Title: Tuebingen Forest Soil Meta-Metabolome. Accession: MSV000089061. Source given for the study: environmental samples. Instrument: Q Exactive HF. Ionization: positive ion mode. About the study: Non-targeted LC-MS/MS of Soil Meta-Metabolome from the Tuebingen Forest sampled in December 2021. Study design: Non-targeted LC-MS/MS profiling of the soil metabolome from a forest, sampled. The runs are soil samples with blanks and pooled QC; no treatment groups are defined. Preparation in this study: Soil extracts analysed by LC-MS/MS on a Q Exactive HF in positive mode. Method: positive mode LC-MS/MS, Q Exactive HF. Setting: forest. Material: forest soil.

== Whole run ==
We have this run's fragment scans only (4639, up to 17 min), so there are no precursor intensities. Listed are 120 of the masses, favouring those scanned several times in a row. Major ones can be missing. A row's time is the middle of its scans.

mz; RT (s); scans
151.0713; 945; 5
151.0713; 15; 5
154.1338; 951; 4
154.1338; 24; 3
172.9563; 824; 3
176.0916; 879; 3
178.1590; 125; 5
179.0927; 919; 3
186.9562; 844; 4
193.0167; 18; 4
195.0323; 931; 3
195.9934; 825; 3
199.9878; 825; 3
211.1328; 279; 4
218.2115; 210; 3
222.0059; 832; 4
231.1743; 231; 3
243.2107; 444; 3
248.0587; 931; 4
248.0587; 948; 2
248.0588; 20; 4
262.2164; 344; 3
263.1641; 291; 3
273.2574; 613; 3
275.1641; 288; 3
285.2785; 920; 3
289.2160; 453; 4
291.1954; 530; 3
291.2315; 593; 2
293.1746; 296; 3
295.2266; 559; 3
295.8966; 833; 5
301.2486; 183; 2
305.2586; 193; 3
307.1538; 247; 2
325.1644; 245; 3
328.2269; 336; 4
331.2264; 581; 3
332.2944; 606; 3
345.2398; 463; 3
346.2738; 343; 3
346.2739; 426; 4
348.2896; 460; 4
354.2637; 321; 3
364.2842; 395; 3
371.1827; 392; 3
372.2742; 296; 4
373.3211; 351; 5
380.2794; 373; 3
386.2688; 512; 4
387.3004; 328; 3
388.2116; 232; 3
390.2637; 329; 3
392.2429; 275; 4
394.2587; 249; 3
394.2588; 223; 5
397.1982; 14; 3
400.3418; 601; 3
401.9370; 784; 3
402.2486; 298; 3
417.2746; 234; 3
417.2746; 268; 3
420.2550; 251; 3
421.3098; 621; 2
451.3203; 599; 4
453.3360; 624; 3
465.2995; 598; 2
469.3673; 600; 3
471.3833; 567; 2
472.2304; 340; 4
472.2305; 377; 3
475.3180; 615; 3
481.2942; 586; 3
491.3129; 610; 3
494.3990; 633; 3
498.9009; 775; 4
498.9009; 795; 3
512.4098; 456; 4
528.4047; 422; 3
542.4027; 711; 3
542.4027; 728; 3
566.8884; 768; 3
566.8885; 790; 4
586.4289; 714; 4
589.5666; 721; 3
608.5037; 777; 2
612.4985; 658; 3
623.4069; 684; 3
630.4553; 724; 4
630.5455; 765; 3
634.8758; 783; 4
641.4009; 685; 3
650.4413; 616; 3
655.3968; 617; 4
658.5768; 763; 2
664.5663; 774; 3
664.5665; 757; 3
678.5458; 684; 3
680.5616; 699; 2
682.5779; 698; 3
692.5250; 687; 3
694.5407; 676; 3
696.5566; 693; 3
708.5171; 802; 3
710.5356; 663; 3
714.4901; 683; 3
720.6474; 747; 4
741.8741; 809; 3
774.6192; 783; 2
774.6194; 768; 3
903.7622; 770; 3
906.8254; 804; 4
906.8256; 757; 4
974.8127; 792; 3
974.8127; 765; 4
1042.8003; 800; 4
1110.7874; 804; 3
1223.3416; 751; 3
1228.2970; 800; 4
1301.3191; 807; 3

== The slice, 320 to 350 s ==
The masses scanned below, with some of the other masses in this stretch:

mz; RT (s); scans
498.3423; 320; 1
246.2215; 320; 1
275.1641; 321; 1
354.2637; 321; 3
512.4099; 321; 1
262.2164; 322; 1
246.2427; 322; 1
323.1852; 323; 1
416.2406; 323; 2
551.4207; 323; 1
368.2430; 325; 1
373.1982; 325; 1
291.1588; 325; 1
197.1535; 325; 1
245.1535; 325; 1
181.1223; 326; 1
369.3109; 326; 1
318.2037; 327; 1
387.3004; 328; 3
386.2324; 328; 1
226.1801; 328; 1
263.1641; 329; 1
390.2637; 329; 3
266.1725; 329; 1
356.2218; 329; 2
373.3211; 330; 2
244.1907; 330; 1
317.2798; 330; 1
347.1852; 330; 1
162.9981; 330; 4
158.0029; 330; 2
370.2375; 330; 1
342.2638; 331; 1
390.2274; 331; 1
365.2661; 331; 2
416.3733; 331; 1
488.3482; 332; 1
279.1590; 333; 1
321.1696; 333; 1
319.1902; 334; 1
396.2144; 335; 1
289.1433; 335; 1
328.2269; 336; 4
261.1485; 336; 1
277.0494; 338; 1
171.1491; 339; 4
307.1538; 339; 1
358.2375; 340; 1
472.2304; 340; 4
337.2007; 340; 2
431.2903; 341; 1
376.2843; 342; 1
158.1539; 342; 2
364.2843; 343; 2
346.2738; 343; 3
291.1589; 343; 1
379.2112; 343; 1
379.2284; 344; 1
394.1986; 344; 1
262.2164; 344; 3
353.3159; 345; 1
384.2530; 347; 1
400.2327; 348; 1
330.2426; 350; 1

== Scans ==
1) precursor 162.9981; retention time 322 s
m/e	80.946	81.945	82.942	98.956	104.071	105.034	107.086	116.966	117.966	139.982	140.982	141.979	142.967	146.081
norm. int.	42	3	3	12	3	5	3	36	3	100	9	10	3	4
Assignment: Likely inorganic or metal-containing ion. Confidence 0.80.

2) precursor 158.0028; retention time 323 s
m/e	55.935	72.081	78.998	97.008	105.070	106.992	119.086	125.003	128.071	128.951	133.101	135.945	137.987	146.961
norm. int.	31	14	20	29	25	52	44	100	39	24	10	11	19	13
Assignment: No formula scored well. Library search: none.

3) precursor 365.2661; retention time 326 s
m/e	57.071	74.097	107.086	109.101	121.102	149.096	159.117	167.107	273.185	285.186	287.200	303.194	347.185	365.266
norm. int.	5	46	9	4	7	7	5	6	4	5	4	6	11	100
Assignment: Fragments with one fitting formula: 149.096 C10H13O+, 109.101 C8H13+, 107.086 C8H11+, 74.097 C4H12N+. No formula scored well. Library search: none.

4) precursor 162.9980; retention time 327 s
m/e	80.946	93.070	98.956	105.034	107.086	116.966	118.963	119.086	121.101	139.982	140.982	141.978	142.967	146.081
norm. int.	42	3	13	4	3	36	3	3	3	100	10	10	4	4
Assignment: Likely inorganic or metal-containing ion. Confidence 0.80.

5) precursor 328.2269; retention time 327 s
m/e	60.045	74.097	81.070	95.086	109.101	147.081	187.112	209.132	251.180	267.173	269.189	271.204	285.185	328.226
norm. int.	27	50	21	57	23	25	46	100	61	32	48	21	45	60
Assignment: Tentative composition C21H30NO2+. A better scan would help confirm this. Confidence 0.73.
Peaks: 60.045 C2H6NO+; 74.097 C4H12N+; 81.070 C6H9+; 95.086 C7H11+; 109.101 C8H13+; 147.081 C10H11O+; 187.112 C13H15O+; 209.132 C16H17+; 251.180 C19H23+ loss of C2H7NO2; 285.185 C19H25O2+ loss of C2H5N; 328.226 precursor

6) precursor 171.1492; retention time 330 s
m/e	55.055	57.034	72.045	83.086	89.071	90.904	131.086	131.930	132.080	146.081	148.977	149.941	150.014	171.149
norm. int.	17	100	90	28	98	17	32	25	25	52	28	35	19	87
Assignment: C9H19N2O+; most likely C9H18N2O as [M+H]+. No structure assigned. Confidence 0.81.
Peaks: 55.055 C4H7+; 57.034 C3H5O+; 72.045 C3H6NO+ loss of C6H13N; 83.086 C6H11+ loss of C3H8N2O; 89.071 C3H9N2O+ loss of C6H10; 171.149 precursor

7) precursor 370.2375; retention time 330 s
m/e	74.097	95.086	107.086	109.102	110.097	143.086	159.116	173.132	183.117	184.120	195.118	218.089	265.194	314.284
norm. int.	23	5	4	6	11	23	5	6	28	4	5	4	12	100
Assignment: Tentative composition C23H32NO3+. Some main peaks are unassigned, so the spectrum may be mixed.

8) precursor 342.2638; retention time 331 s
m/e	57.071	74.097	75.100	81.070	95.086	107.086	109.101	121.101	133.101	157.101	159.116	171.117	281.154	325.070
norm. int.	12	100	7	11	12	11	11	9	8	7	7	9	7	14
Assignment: Tentative composition C19H36NO4+. Confidence 0.61.
Peaks: 57.071 C4H9+; 74.097 C4H12N+; 81.070 C6H9+; 95.086 C7H11+; 107.086 C8H11+; 109.101 C8H13+; 157.101 C12H13+; 171.117 C13H15+

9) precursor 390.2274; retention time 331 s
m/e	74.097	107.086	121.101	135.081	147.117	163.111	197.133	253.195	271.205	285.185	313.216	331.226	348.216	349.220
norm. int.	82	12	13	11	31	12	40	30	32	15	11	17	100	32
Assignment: Tentative composition C22H32NO5+. Confidence 0.82.
Peaks: 74.097 C4H12N+; 107.086 C8H11+; 135.081 C9H11O+; 163.111 C11H15O+; 197.133 C15H17+; 253.195 C19H25+; 271.205 C19H27O+; 285.185 C19H25O2+

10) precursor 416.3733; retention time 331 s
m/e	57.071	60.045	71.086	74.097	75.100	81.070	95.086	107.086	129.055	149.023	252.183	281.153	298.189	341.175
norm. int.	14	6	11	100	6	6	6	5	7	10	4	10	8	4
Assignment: Tentative composition C24H50NO4+. Confidence 0.86.
Peaks: 57.071 C4H9+; 71.086 C5H11+; 81.070 C6H9+; 95.086 C7H11+; 107.086 C8H11+; 129.055 C6H9O3+

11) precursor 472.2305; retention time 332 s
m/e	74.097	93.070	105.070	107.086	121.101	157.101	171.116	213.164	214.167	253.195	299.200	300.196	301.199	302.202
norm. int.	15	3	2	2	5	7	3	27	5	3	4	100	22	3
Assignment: Fragments with one fitting formula: 157.101 C12H13+. Tentative formulas, best first: C24H35NNaO7+, score 0.27. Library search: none.

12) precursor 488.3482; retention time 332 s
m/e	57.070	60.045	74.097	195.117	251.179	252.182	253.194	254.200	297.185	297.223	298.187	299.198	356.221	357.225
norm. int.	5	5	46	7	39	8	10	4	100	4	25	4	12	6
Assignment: Fragments with one fitting formula: 74.097 C4H12N+, 60.045 C2H6NO+. No formula scored well. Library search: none.

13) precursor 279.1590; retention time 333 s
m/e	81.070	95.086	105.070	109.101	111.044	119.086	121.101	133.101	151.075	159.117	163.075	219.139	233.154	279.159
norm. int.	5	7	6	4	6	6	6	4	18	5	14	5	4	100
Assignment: Ion formula C16H23O4+; adduct and structure open. Confidence 0.99.
Peaks: 81.070 C6H9+; 95.086 C7H11+; 105.070 C8H9+; 109.101 C8H13+; 111.044 C6H7O2+; 119.086 C9H11+; 151.075 C9H11O2+; 163.075 C10H11O2+; 219.139 C14H19O2+ loss of C2H4O2; 233.154 C15H21O2+ loss of CH2O2; 279.159 precursor

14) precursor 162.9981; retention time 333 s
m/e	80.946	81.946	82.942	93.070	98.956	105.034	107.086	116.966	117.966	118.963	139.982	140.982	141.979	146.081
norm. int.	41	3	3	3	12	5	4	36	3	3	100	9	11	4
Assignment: Likely inorganic or metal-containing ion. Confidence 0.80.

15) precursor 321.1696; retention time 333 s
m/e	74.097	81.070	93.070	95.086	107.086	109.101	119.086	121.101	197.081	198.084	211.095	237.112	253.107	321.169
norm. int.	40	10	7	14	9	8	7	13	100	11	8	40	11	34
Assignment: C18H25O5+; most likely C18H24O5 as [M+H]+. No structure assigned. Confidence 0.73.
Peaks: 81.070 C6H9+; 93.070 C7H9+; 95.086 C7H11+; 107.086 C8H11+; 109.101 C8H13+; 119.086 C9H11+; 197.081 C10H13O4+; 237.112 C13H17O4+ loss of C5H8O; 253.107 C13H17O5+ loss of C5H8; 321.169 precursor

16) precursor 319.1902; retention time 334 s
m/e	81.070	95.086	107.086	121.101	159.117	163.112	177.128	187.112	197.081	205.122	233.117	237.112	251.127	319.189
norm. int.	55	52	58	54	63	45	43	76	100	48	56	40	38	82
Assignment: Ion formula C19H27O4+; adduct and structure open. Confidence 1.00.
Peaks: 81.070 C6H9+; 95.086 C7H11+; 107.086 C8H11+; 163.112 C11H15O+; 177.128 C12H17O+; 187.112 C13H15O+; 197.081 C10H13O4+; 205.122 C13H17O2+; 233.117 C14H17O3+ loss of C5H10O; 237.112 C13H17O4+ loss of C6H10; 251.127 C14H19O4+ loss of C5H8; 319.189 precursor

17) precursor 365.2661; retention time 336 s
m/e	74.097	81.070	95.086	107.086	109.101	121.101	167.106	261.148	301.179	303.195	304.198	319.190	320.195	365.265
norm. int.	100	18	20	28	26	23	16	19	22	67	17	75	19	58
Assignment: Fragments with one fitting formula: 109.101 C8H13+, 107.086 C8H11+, 81.070 C6H9+. No formula scored well. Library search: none.

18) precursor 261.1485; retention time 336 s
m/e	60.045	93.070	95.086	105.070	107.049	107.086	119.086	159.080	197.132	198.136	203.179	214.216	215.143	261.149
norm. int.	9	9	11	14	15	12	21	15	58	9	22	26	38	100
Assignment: Ion formula C16H21O3+; adduct and structure open. Confidence 1.00.
Peaks: 93.070 C7H9+; 95.086 C7H11+; 105.070 C8H9+; 107.049 C7H7O+; 107.086 C8H11+; 119.086 C9H11+; 159.080 C11H11O+; 197.132 C15H17+ loss of CH2O2 + H2O; 215.143 C15H19O+ loss of CH2O2; 261.149 precursor

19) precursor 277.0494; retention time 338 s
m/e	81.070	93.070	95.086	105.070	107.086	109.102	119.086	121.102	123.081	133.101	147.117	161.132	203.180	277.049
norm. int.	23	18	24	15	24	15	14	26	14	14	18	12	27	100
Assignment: Fragments with one fitting formula: 123.081 C8H11O+, 119.086 C9H11+, 109.102 C8H13+, 107.086 C8H11+, 105.070 C8H9+, 95.086 C7H11+, 93.070 C7H9+, 81.070 C6H9+. No formula scored well. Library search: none.

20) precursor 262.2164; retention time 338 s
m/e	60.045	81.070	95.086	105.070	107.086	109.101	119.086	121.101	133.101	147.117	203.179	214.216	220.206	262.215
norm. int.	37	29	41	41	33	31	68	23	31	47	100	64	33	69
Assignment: Losses from the precursor: C2H2O to 220.206. Fragments with one fitting formula: 119.086 C9H11+, 109.101 C8H13+, 107.086 C8H11+, 105.070 C8H9+, 95.086 C7H11+, 81.070 C6H9+. No formula scored well. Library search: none.

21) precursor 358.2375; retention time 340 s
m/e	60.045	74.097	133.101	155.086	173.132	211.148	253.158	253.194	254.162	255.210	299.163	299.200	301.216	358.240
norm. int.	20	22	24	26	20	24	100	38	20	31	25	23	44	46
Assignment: Tentative composition C22H32NO3+. Confidence 0.77.
Peaks: 60.045 C2H6NO+; 74.097 C4H12N+; 155.086 C12H11+; 211.148 C16H19+; 253.158 C18H21O+; 255.210 C19H27+; 299.200 C20H27O2+ loss of C2H5NO; 301.216 C20H29O2+ loss of C2H3NO; 358.240 precursor

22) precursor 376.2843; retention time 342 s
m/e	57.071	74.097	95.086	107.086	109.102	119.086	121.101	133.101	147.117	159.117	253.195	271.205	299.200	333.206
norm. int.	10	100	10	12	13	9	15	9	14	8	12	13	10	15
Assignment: Ion formula C23H38NO3+; adduct and structure open. Confidence 0.99.
Peaks: 57.071 C4H9+; 74.097 C4H12N+; 95.086 C7H11+; 107.086 C8H11+; 109.102 C8H13+; 119.086 C9H11+; 271.205 C19H27O+

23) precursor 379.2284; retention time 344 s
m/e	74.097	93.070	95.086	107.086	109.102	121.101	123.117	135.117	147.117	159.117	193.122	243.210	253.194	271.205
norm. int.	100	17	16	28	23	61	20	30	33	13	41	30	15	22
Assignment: Fragments with one fitting formula: 109.102 C8H13+, 107.086 C8H11+, 95.086 C7H11+, 93.070 C7H9+, 74.097 C4H12N+. No formula scored well. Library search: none.

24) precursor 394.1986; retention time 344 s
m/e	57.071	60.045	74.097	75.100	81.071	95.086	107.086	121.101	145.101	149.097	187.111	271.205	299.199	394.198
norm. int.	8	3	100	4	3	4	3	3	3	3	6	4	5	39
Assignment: Ion formula C22H29NNaO4+; adduct and structure open. This ion alone may not settle the call. Confidence 0.97.
Peaks: 57.071 C4H9+; 74.097 C4H12N+; 95.086 C7H11+; 394.198 precursor

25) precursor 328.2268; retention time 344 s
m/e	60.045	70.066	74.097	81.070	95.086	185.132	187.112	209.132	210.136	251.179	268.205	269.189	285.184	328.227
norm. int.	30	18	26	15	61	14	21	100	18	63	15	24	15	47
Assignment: Ion formula C21H30NO2+; adduct and structure open. This ion alone may not settle the call. Confidence 0.96.
Peaks: 60.045 C2H6NO+; 70.066 C4H8N+; 74.097 C4H12N+; 81.070 C6H9+; 95.086 C7H11+; 185.132 C14H17+; 187.112 C13H15O+; 209.132 C16H17+; 251.179 C19H23+ loss of C2H7NO2; 328.227 precursor

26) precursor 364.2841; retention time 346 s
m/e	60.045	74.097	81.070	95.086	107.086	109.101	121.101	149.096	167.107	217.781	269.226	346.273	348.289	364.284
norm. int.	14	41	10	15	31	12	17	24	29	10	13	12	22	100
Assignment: Ion formula C22H38NO3+; adduct and structure open. Confidence 1.00.
Peaks: 60.045 C2H6NO+; 74.097 C4H12N+; 81.070 C6H9+; 95.086 C7H11+; 107.086 C8H11+; 109.101 C8H13+; 149.096 C10H13O+; 167.107 C10H15O2+; 364.284 precursor

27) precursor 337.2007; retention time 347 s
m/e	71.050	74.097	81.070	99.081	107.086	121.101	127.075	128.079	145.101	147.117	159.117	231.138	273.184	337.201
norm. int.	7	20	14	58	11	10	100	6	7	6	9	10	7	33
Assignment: C19H29O5+; most likely C19H28O5 as [M+H]+. No structure assigned. Confidence 0.73.
Peaks: 71.050 C4H7O+; 81.070 C6H9+; 99.081 C6H11O+; 107.086 C8H11+; 127.075 C7H11O2+; 231.138 C15H19O2+; 337.201 precursor

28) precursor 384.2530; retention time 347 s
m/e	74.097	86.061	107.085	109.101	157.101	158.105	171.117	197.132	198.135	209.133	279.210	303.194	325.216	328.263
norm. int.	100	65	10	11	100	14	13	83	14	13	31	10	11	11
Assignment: Tentative composition C24H34NO3+. Confidence 0.81.
Peaks: 74.097 C4H12N+; 86.061 C4H8NO+; 107.085 C8H11+; 109.101 C8H13+; 157.101 C12H13+; 171.117 C13H15+; 197.132 C15H17+; 209.133 C16H17+; 328.263 C22H34NO+ loss of C2O2

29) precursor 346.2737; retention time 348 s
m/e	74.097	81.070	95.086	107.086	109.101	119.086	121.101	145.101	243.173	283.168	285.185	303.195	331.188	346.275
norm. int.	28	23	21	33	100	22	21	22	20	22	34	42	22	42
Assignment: Ion formula C22H36NO2+; adduct and structure open. Confidence 0.99.
Peaks: 74.097 C4H12N+; 81.070 C6H9+; 95.086 C7H11+; 107.086 C8H11+; 109.101 C8H13+; 119.086 C9H11+; 346.275 precursor

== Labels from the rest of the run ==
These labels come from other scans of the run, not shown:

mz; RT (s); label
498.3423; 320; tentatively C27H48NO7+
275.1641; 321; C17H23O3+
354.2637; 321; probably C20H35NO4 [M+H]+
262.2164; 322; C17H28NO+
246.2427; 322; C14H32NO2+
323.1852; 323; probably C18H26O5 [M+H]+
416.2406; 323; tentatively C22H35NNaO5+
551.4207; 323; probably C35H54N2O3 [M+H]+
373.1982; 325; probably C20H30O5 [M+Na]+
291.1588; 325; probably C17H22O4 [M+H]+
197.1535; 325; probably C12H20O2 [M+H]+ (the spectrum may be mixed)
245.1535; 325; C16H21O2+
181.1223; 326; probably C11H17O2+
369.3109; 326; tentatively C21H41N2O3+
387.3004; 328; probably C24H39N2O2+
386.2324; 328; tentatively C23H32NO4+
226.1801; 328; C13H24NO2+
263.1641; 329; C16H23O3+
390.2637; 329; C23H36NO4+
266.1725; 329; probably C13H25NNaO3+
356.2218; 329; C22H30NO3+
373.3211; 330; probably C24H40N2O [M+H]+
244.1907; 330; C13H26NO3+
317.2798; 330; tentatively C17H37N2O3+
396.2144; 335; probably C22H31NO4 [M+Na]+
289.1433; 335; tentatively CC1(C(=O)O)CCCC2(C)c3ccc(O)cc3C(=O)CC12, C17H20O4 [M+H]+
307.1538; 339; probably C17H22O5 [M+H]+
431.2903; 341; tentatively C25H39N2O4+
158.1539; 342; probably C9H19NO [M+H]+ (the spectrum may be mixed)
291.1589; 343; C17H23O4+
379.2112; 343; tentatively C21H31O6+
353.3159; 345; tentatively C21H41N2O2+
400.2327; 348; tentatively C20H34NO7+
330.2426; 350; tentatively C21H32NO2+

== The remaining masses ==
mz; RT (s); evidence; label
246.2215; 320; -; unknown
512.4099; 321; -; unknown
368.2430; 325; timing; probably [M+NH4]+ of the molecule that gives 373.1982 (C20H30O5)
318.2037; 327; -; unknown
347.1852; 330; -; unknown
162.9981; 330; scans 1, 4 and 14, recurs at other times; probably an inorganic or metal-containing ion (perhaps background, or a peak's tail)
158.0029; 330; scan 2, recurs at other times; unknown (perhaps background, or a peak's tail)
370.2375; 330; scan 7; tentatively C23H32NO3+ (the spectrum may be mixed)
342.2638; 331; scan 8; tentatively C19H36NO4+
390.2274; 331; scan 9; tentatively C22H32NO5+
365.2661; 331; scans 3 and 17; unknown
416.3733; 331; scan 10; tentatively C24H50NO4+
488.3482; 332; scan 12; unknown
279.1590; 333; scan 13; C16H23O4+
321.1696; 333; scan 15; probably C18H24O5 [M+H]+
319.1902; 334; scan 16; C19H27O4+
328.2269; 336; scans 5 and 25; tentatively C21H30NO2+
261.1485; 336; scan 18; C16H21O3+
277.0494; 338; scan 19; unknown
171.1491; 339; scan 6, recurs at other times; probably C9H18N2O [M+H]+ (perhaps background, or a peak's tail)
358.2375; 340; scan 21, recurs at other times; tentatively C22H32NO3+ (perhaps background, or a peak's tail)
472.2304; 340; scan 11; unknown
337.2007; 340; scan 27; probably C19H28O5 [M+H]+
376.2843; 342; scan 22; C23H38NO3+
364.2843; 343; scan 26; C22H38NO3+
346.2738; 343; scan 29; C22H36NO2+
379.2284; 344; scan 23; unknown
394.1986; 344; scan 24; probably C22H29NNaO4+
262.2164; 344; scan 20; unknown
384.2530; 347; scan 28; tentatively C24H34NO3+

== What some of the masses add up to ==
- At 325 s, 2 masses probably come from one molecule, C20H30O5: 373.1982 [M+Na]+ and 368.2430 [M+NH4]+.